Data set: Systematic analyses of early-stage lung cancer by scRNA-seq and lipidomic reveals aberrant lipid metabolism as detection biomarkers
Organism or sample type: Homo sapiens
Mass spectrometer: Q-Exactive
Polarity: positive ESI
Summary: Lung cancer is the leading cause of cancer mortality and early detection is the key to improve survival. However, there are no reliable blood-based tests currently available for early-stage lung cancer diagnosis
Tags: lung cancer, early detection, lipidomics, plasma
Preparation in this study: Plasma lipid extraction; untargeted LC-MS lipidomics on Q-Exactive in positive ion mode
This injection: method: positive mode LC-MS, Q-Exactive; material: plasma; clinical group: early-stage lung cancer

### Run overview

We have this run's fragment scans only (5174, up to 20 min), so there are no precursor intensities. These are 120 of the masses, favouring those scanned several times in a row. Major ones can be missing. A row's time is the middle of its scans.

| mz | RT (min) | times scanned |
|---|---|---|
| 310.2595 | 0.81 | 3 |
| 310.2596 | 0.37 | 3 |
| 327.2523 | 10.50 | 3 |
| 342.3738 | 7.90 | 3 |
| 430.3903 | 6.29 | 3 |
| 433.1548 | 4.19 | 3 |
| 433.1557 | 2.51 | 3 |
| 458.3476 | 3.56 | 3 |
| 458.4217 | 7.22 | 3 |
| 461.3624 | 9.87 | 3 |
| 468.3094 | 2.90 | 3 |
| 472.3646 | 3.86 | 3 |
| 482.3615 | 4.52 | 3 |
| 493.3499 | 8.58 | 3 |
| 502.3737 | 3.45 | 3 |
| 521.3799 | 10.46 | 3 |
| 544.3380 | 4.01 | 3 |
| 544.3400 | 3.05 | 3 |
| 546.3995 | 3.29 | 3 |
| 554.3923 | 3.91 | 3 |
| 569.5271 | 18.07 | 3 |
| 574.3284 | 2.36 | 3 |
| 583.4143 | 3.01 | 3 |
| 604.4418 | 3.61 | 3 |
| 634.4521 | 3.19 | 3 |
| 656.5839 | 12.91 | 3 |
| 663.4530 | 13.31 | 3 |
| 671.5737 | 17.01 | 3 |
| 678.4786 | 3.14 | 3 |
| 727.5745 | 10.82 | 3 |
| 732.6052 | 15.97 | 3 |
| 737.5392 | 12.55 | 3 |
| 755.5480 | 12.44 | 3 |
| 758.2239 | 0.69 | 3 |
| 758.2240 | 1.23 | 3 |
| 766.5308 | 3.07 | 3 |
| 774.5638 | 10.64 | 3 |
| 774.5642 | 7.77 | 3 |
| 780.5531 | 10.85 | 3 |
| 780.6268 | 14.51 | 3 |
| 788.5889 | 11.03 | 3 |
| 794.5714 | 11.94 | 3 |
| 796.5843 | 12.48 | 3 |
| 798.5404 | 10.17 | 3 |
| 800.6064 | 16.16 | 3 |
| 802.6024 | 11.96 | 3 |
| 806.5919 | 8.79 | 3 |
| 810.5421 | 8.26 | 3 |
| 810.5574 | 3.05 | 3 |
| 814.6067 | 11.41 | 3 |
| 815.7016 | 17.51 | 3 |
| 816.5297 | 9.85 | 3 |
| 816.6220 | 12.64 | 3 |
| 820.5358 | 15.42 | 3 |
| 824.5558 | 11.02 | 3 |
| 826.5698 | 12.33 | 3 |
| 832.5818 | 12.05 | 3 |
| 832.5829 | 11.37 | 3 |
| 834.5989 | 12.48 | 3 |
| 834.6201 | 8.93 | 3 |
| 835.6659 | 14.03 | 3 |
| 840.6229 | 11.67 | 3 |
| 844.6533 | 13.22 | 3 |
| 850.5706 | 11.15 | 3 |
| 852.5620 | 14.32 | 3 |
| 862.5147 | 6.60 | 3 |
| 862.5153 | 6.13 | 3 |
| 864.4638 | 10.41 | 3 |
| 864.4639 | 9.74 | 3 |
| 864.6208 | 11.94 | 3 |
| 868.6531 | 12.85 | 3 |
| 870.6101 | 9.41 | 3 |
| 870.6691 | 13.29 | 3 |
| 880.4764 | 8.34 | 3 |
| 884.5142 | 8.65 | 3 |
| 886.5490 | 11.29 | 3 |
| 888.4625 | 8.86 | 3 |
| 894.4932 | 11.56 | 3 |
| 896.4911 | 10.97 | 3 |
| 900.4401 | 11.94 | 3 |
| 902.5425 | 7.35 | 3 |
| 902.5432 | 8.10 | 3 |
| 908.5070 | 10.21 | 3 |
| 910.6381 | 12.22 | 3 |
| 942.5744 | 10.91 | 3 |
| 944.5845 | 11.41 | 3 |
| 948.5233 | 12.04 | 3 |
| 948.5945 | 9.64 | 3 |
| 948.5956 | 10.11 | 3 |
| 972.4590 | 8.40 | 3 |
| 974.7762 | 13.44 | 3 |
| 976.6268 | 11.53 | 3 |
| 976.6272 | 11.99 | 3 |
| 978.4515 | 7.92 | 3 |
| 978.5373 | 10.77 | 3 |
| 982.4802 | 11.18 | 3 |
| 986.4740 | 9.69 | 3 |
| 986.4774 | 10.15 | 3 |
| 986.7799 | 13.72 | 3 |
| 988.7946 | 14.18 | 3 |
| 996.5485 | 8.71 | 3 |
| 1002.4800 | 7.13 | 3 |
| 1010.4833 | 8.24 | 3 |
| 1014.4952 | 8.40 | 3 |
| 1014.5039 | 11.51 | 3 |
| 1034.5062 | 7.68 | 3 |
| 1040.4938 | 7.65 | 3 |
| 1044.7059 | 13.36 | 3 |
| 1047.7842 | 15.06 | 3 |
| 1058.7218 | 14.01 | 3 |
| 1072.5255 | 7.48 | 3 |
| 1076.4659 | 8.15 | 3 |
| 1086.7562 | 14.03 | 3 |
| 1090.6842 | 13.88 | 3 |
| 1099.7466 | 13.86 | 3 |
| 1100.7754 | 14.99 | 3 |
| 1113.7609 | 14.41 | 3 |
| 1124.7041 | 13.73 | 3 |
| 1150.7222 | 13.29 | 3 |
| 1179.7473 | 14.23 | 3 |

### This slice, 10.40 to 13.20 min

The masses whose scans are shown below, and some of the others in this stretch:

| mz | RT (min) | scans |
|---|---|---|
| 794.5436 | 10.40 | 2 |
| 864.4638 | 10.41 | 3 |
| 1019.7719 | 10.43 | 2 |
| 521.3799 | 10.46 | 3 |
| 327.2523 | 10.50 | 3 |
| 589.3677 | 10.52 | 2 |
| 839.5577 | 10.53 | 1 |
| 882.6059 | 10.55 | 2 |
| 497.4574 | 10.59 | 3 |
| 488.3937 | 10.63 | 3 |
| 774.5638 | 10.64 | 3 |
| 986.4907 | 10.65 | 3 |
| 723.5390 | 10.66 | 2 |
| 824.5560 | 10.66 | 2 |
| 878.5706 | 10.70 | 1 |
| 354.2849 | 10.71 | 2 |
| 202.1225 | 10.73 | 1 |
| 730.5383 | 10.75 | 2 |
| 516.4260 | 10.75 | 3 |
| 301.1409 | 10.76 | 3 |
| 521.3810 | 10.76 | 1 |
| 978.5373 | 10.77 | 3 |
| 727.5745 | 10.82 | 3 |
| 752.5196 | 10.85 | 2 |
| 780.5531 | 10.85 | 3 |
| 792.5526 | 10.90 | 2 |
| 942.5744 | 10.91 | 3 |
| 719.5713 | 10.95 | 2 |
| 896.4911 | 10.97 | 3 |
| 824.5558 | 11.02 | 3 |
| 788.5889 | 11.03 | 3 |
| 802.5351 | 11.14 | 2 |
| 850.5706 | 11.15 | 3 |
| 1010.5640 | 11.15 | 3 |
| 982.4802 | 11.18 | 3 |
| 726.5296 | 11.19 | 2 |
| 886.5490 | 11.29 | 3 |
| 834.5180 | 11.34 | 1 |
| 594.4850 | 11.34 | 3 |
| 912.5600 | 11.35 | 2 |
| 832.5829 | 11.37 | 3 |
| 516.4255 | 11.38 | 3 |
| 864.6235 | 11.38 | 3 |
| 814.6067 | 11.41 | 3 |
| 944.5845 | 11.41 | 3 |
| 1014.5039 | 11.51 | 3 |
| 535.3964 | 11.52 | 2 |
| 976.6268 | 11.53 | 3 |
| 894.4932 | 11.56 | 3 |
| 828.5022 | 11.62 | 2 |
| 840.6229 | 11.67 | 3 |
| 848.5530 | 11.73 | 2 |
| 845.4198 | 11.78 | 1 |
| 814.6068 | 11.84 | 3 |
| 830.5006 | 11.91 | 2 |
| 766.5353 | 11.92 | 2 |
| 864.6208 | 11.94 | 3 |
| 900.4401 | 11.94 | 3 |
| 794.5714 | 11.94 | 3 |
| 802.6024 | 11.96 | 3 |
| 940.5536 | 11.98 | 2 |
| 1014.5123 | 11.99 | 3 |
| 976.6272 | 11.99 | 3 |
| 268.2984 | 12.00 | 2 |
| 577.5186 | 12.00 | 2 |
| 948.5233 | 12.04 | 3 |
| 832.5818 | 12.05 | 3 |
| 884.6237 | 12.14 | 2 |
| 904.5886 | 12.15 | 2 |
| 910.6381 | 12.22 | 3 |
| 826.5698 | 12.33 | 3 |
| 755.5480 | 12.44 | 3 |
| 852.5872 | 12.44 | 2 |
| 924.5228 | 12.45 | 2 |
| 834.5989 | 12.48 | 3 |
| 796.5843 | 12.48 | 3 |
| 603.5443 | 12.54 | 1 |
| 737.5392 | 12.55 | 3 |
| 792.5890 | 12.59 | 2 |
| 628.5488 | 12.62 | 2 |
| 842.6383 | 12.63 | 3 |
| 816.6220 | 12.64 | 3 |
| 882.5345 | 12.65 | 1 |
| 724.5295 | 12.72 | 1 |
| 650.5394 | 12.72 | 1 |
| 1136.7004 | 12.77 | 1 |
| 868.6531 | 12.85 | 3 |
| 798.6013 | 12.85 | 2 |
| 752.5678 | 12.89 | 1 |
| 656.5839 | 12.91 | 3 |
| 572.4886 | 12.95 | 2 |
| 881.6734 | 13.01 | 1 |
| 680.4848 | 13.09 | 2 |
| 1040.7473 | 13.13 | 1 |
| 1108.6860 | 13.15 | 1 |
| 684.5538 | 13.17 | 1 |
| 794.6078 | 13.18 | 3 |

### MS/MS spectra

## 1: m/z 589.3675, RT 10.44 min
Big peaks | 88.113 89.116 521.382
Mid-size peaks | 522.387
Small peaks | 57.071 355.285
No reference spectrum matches. Tentative formulas, best first: C33H53N2O5S+ 0.08. Low-mass fragments fit 88.113 C5H14N+.

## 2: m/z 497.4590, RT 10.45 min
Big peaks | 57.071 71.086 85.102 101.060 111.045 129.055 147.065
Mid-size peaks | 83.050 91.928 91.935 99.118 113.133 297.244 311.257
Ion formula C31H61O4+; adduct and structure open. (p = 0.99).
Peak assignments: 297.244 C18H33O3+ | 147.065 C6H11O4+ | 129.055 C6H9O3+ | 113.133 C8H17+ | 111.045 C6H7O2+ | 101.060 C5H9O2+ | 99.118 C7H15+ | 85.102 C6H13+ | 83.050 C5H7O+ | 71.086 C5H11+ | 57.071 C4H9+

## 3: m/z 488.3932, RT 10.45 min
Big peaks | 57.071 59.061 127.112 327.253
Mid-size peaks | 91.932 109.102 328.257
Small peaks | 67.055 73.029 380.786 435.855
Best ion formula, uncertain: C27H54NO6+.
Peak assignments: 327.253 C19H35O4+ loss of C8H19NO2 | 127.112 C8H15O+ | 109.102 C8H13+ | 67.055 C5H7+ | 57.071 C4H9+

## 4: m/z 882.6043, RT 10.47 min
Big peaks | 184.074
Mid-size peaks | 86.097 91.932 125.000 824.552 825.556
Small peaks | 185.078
PC 44:10, C52H84NO8P, [M+H]+; phosphatidylcholine by its class-specific fragments.
Peak assignments: 125.000 C2H6O4P+ | 86.097 C5H12N+

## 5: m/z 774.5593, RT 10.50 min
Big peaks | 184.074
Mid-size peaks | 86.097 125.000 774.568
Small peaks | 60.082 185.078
Ion formula C42H81NO9P+; adduct and structure open. (p = 0.95).
Peak assignments: 774.568 precursor | 125.000 C2H6O4P+ | 86.097 C5H12N+

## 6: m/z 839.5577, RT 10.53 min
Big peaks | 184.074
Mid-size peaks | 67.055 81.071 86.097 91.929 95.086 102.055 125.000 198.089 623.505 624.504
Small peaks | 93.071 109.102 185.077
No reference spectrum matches. No formula scored well. Low-mass fragments fit 102.055 C4H8NO2+, 95.086 C7H11+, 86.097 C5H12N+, 81.071 C6H9+, 67.055 C5H7+.

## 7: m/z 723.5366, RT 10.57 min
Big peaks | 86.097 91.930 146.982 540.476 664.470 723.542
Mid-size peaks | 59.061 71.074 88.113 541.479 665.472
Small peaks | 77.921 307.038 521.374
[M+Na]+ of SM 34:2;O2, C39H77N2O6P. (p = 0.98).
Peak assignments: 723.542 precursor | 664.470 C36H68NNaO6P+ loss of C3H9N | 146.982 C2H5NaO4P+ | 88.113 C5H14N+ | 86.097 C5H12N+ | 59.061 C2H7N2+

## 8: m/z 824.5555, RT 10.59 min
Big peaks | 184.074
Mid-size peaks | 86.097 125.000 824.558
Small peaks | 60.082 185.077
Tentatively the lipid PC 36:2 (C44H84NO8P, [M+K]+). Another ion of the same compound would help confirm this. (p = 0.64).
Peak assignments: 824.558 precursor | 86.097 C5H12N+

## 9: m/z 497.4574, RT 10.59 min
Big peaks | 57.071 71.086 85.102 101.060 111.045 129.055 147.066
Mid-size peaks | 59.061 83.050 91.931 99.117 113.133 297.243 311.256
Ion formula C31H61O4+; adduct and structure open. (p = 0.99). Likely class: Fatty Acyls.
Peak assignments: 297.243 C18H33O3+ | 147.066 C6H11O4+ | 129.055 C6H9O3+ | 113.133 C8H17+ | 111.045 C6H7O2+ | 101.060 C5H9O2+ | 99.117 C7H15+ | 85.102 C6H13+ | 83.050 C5H7O+ | 71.086 C5H11+ | 57.071 C4H9+

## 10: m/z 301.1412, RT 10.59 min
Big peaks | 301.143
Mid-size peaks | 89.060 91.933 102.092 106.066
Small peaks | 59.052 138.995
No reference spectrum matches. No formula scored well. Low-mass fragments fit 106.066 C7H8N+, 89.060 C4H9O2+. Possible markers: 89.060 (polyethylene glycol unit).

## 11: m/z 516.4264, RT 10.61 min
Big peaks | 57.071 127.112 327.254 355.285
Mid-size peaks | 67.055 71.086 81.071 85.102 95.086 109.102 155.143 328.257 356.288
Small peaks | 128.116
Ion C29H58NO6+, likely [M+NH4]+ of C29H54O6; structure open. (p = 0.98). Likely class: Glycerolipids.
Peak assignments: 355.285 C21H39O4+ loss of C8H19NO2 | 327.254 C19H35O4+ loss of C10H23NO2 | 155.143 C10H19O+ | 127.112 C8H15O+ | 109.102 C8H13+ | 95.086 C7H11+ | 85.102 C6H13+ | 81.071 C6H9+ | 71.086 C5H11+ | 67.055 C5H7+ | 57.071 C4H9+

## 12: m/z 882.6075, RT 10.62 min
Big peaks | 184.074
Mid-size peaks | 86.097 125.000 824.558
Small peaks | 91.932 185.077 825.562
Ion C52H85NO8P+, likely [M+H]+ of C52H84NO8P; structure open. (p = 0.97). Likely class: Glycerophospholipids.
Peak assignments: 824.558 C49H79NO7P+ loss of C3H6O | 125.000 C2H6O4P+ | 86.097 C5H12N+

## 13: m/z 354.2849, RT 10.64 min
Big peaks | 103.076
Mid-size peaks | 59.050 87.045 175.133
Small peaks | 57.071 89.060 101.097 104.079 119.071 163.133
Ion C17H40NO6+, likely [M+NH4]+ of C17H36O6; structure open. (p = 0.95). Likely class: Organooxygen compounds.
Peak assignments: 175.133 C9H19O3+ | 103.076 C5H11O2+ | 87.045 C4H7O2+ | 59.050 C3H7O+
Chance of each structure for C17H36O6 [M+NH4]+: 0.42 CCCCOCCOCCOCOCCOCCOCCCC | 0.58 something else

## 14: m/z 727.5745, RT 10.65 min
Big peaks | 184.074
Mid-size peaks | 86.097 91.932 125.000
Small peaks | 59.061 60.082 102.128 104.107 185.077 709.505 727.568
SM 36:3;O2, C41H79N2O6P, [M+H]+; sphingomyelin by its class-specific fragments.
Peak assignments: 125.000 C2H6O4P+ | 102.128 C6H16N+ | 86.097 C5H12N+ | 60.082 C3H10N+

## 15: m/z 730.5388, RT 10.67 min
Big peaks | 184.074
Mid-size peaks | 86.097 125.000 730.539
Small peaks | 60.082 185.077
Fragments are those of a phosphatidylcholine. Mass fits PC 32:2, C40H76NO8P, as [M+H]+.
Peak assignments: 730.539 precursor | 125.000 C2H6O4P+ | 86.097 C5H12N+

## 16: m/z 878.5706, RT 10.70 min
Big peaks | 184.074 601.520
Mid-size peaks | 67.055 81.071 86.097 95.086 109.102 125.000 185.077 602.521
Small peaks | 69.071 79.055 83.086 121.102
Ion formula C50H82NNaO8P+; adduct and structure open. (p = 0.91). Likely class: Glycerophospholipids. Another ion of the same compound would help confirm this.
Peak assignments: 109.102 C8H13+ | 95.086 C7H11+ | 86.097 C5H12N+ | 81.071 C6H9+ | 69.071 C5H9+ | 67.055 C5H7+

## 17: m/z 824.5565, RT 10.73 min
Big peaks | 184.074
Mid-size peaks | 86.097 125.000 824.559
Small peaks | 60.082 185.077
Probably PC 36:2, C44H84NO8P, as [M+K]+. Another ion of the same compound would help confirm this. (p = 0.79).
Peak assignments: 824.559 precursor | 86.097 C5H12N+

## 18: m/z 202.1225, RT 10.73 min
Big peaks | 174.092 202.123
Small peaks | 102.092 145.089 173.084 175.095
[M+H]+ of C13H15NO; best candidate, uncertain: 6-ethoxy-2,4-dimethylquinoline, CCOc1ccc2nc(C)cc(C)c2c1. (p = 0.66).
Peak assignments: 202.123 precursor | 174.092 C11H12NO+ loss of C2H4
Chance of each structure for C13H15NO [M+H]+: 0.66 6-ethoxy-2,4-dimethylquinoline, CCOc1ccc2nc(C)cc(C)c2c1 | 0.34 something else

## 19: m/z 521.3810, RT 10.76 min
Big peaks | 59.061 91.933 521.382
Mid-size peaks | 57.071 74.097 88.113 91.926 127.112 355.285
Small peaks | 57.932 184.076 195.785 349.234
Ion formula C29H54NaO6+; adduct and structure open.

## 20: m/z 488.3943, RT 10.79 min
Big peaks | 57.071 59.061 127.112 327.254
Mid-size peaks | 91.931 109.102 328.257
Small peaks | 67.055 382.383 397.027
Best ion formula, uncertain: C27H54NO6+.
Peak assignments: 327.254 C19H35O4+ loss of C8H19NO2 | 127.112 C8H15O+ | 109.102 C8H13+ | 67.055 C5H7+ | 57.071 C4H9+

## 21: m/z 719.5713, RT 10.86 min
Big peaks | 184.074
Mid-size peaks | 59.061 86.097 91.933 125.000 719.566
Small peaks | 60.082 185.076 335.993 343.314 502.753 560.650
Ion C39H80N2O7P+, likely [M+H]+ of C39H79N2O7P; structure open. (p = 0.84).
Peak assignments: 719.566 precursor | 125.000 C2H6O4P+ | 86.097 C5H12N+ | 59.061 C2H7N2+

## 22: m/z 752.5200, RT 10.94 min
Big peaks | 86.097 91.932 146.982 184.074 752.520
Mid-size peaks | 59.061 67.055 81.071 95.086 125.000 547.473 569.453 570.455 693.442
Ion C40H76NNaO8P+, likely [M+Na]+ of C40H76NO8P; structure open. (p = 0.87). Likely class: Glycerophospholipids.
Peak assignments: 752.520 precursor | 146.982 C2H5NaO4P+ | 95.086 C7H11+ | 86.097 C5H12N+ | 81.071 C6H9+ | 67.055 C5H7+

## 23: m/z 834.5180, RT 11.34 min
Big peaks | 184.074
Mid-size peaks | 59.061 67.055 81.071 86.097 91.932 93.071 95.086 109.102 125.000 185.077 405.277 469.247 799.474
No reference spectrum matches. No formula scored well. Low-mass fragments fit 109.102 C8H13+, 95.086 C7H11+, 93.071 C7H9+, 86.097 C5H12N+, 81.071 C6H9+, 67.055 C5H7+, 59.061 C2H7N2+.

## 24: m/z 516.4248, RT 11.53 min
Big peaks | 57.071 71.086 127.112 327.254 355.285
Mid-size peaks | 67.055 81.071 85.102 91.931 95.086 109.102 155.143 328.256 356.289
Ion C29H58NO6+, likely [M+NH4]+ of C29H54O6; structure open. (p = 0.98). Likely class: Glycerolipids.
Peak assignments: 355.285 C21H39O4+ loss of C8H19NO2 | 327.254 C19H35O4+ loss of C10H23NO2 | 155.143 C10H19O+ | 127.112 C8H15O+ | 109.102 C8H13+ | 95.086 C7H11+ | 85.102 C6H13+ | 81.071 C6H9+ | 71.086 C5H11+ | 67.055 C5H7+ | 57.071 C4H9+

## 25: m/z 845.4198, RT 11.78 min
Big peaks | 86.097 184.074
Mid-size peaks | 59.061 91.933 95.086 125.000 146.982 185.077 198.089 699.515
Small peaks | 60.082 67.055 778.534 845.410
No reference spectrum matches. No formula scored well. Low-mass fragments fit 95.086 C7H11+, 86.097 C5H12N+, 59.061 C2H7N2+.

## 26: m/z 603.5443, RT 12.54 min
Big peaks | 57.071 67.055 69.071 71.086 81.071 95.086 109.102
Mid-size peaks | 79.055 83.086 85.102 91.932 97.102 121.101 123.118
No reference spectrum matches. Tentative formulas, best first: C36H76O4P+ 0.20. Low-mass fragments fit 123.118 C9H15+, 121.101 C9H13+, 109.102 C8H13+, 97.102 C7H13+, 95.086 C7H11+, 85.102 C6H13+, 83.086 C6H11+, 81.071 C6H9+, 79.055 C6H7+, 71.086 C5H11+, 69.071 C5H9+, 67.055 C5H7+, 57.071 C4H9+.

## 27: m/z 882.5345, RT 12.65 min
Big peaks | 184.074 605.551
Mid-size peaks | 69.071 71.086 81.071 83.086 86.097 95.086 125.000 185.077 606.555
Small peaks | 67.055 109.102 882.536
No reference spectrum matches. No formula scored well. Low-mass fragments fit 95.086 C7H11+, 86.097 C5H12N+, 83.086 C6H11+, 81.071 C6H9+, 71.086 C5H11+, 69.071 C5H9+.

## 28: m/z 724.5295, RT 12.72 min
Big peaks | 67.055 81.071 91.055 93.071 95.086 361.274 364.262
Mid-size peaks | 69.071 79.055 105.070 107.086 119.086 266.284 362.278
[M+H]+ of PE O-36:5, C41H74NO7P. (p = 0.98).
Peak assignments: 364.262 C18H39NO4P+ | 361.274 C23H37O3+ | 266.284 C18H36N+ | 119.086 C9H11+ | 107.086 C8H11+ | 105.070 C8H9+ | 95.086 C7H11+ | 93.071 C7H9+ | 91.055 C7H7+ | 81.071 C6H9+ | 79.055 C6H7+ | 69.071 C5H9+ | 67.055 C5H7+

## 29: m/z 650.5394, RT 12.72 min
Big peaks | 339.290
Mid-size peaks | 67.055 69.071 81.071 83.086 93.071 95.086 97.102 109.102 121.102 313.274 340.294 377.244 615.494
Ion C39H72NO6+, likely [M+NH4]+ of C39H68O6; structure open. (p = 0.93). Likely class: Glycerolipids.
Peak assignments: 339.290 C21H39O3+ | 313.274 C19H37O3+ | 121.102 C9H13+ | 109.102 C8H13+ | 97.102 C7H13+ | 95.086 C7H11+ | 93.071 C7H9+ | 83.086 C6H11+ | 81.071 C6H9+ | 69.071 C5H9+ | 67.055 C5H7+

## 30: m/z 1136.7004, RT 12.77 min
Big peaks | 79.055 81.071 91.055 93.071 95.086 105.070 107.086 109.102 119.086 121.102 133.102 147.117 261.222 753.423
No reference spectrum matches. No formula scored well. Low-mass fragments fit 147.117 C11H15+, 133.102 C10H13+, 121.102 C9H13+, 119.086 C9H11+, 109.102 C8H13+, 107.086 C8H11+, 105.070 C8H9+, 95.086 C7H11+, 93.071 C7H9+, 91.055 C7H7+, 81.071 C6H9+, 79.055 C6H7+. Possible markers: 91.055 (benzyl or tropylium).

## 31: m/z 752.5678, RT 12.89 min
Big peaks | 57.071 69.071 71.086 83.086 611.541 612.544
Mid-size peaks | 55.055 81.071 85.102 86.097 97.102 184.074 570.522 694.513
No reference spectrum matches. No formula scored well. Low-mass fragments fit 97.102 C7H13+, 86.097 C5H12N+, 85.102 C6H13+, 83.086 C6H11+, 81.071 C6H9+, 71.086 C5H11+, 69.071 C5H9+, 57.071 C4H9+, 55.055 C4H7+.

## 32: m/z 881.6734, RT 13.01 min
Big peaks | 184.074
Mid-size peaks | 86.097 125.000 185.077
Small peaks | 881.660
Ion C50H94N2O8P+, likely [M+NH4]+ of C50H90NO8P; structure open. (p = 0.81). Likely class: Glycerophospholipids.
Peak assignments: 125.000 C2H6O4P+ | 86.097 C5H12N+

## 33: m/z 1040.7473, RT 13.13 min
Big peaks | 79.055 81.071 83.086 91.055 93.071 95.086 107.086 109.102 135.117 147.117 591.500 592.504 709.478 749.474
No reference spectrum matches. No formula scored well. Low-mass fragments fit 147.117 C11H15+, 135.117 C10H15+, 109.102 C8H13+, 107.086 C8H11+, 95.086 C7H11+, 93.071 C7H9+, 91.055 C7H7+, 83.086 C6H11+, 81.071 C6H9+, 79.055 C6H7+. Possible markers: 91.055 (benzyl or tropylium).

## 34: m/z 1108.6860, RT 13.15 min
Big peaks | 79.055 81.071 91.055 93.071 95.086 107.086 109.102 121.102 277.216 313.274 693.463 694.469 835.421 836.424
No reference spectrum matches. No formula scored well. Low-mass fragments fit 121.102 C9H13+, 109.102 C8H13+, 107.086 C8H11+, 95.086 C7H11+, 93.071 C7H9+, 91.055 C7H7+, 81.071 C6H9+, 79.055 C6H7+. Possible markers: 91.055 (benzyl or tropylium).

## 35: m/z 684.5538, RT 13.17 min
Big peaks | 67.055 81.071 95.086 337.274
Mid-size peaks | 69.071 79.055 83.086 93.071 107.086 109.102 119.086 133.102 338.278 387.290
diacylglycerol; DG 18:2_22:5; C43H70O5; [M+NH4]+. Chain lengths come from the fragments; sn-positions and double-bond positions are open.
Peak assignments: 387.290 C25H39O3+ | 337.274 C21H37O3+ | 133.102 C10H13+ | 119.086 C9H11+ | 109.102 C8H13+ | 107.086 C8H11+ | 95.086 C7H11+ | 93.071 C7H9+ | 83.086 C6H11+ | 81.071 C6H9+ | 79.055 C6H7+ | 69.071 C5H9+ | 67.055 C5H7+

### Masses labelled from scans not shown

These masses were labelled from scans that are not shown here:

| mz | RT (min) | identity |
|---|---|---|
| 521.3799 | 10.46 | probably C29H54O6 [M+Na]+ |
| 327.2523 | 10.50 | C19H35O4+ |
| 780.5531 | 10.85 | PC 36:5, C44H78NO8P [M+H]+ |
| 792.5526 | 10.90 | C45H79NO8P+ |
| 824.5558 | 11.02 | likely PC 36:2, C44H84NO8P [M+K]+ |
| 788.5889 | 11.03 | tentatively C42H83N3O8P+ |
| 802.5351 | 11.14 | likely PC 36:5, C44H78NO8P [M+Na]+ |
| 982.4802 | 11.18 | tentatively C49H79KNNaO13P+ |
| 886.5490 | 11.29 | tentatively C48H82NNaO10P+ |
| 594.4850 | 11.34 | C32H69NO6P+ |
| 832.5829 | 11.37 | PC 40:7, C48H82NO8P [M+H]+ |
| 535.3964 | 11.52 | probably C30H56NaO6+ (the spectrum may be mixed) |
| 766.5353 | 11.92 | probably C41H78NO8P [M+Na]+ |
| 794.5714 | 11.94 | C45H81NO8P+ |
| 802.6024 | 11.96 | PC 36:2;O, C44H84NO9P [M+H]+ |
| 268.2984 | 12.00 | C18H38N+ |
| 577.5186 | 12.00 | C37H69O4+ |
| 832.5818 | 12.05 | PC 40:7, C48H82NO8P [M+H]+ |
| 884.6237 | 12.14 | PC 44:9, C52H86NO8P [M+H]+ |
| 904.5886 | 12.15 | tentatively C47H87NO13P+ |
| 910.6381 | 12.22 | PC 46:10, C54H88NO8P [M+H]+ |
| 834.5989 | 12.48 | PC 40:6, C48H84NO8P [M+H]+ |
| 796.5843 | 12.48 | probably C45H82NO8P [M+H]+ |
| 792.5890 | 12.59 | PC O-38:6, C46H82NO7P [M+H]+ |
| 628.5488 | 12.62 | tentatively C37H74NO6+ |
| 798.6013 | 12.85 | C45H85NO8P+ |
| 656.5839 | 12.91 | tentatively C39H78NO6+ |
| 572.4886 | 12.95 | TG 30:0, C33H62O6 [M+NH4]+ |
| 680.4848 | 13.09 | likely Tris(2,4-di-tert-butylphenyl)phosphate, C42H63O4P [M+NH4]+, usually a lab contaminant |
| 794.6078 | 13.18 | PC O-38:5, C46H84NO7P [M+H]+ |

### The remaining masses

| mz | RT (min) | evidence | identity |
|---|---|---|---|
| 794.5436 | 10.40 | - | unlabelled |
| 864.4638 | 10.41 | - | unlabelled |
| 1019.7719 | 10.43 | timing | probably [2M+Na]+ of the molecule that gives 521.3799 (C29H54O6) |
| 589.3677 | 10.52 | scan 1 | unlabelled |
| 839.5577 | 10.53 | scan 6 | unlabelled |
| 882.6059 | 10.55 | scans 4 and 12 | PC 44:10, C52H84NO8P [M+H]+ |
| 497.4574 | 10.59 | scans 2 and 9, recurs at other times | C31H61O4+ (perhaps background, or a peak's tail) |
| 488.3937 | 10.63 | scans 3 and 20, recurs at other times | tentatively C27H54NO6+ (perhaps background, or a peak's tail) |
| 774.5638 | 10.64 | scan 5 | C42H81NO9P+ |
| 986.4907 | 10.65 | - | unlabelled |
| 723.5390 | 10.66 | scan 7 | SM 34:2;O2, C39H77N2O6P [M+Na]+ |
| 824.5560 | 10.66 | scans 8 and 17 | likely PC 36:2, C44H84NO8P [M+K]+ |
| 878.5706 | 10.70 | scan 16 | probably C50H82NNaO8P+ |
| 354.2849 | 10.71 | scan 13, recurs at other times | probably C17H36O6 [M+NH4]+ (perhaps background, or a peak's tail) |
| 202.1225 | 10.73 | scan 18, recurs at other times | tentatively 6-ethoxy-2,4-dimethylquinoline, C13H15NO [M+H]+ (perhaps background, or a peak's tail) |
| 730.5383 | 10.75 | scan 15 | PC 32:2, C40H76NO8P [M+H]+ |
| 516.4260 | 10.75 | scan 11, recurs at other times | probably C29H54O6 [M+NH4]+ (perhaps background, or a peak's tail) |
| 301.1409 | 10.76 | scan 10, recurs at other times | unlabelled (perhaps background, or a peak's tail) |
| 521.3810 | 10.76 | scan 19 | probably C29H54NaO6+ |
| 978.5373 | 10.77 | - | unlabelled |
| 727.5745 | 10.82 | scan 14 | SM 36:3;O2, C41H79N2O6P [M+H]+ |
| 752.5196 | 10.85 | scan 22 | probably C40H76NO8P [M+Na]+ |
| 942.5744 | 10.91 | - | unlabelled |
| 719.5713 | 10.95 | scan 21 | probably C39H79N2O7P [M+H]+ |
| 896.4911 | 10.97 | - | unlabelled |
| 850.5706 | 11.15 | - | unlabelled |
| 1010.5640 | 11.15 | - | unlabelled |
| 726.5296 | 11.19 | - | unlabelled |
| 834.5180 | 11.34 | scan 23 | unlabelled |
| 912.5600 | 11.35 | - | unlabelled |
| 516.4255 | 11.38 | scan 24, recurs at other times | probably C29H54O6 [M+NH4]+ (perhaps background, or a peak's tail) |
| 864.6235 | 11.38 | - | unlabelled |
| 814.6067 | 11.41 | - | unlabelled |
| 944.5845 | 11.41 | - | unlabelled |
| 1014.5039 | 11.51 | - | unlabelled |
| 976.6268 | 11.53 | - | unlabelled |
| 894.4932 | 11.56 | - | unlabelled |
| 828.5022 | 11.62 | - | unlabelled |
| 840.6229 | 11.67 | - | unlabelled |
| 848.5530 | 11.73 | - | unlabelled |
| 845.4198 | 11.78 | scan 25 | unlabelled |
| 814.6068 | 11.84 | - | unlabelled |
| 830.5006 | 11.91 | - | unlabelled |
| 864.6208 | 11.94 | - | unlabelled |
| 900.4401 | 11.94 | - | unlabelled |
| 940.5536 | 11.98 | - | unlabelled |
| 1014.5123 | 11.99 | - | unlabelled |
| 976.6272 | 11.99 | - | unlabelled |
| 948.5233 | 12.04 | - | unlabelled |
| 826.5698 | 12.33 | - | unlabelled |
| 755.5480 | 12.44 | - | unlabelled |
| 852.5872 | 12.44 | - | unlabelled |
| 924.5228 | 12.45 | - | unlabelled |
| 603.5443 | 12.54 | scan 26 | unlabelled |
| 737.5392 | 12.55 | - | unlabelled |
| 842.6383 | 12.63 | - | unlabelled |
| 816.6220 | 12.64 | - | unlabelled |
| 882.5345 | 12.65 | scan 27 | unlabelled |
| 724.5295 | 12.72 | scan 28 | PE O-36:5, C41H74NO7P [M+H]+ |
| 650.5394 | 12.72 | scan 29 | probably C39H68O6 [M+NH4]+ |
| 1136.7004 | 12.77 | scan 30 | unlabelled |
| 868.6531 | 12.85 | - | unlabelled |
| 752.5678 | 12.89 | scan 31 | unlabelled |
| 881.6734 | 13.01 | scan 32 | probably C50H90NO8P [M+NH4]+ |
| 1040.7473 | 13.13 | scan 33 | unlabelled |
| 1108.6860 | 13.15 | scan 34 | unlabelled |
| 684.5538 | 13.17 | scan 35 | DG 18:2_22:5, C43H70O5 [M+NH4]+ |

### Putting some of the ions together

- At 10.46 min, 2 masses probably come from one molecule, C29H54O6: 521.3799 [M+Na]+ and 1019.7719 [2M+Na]+.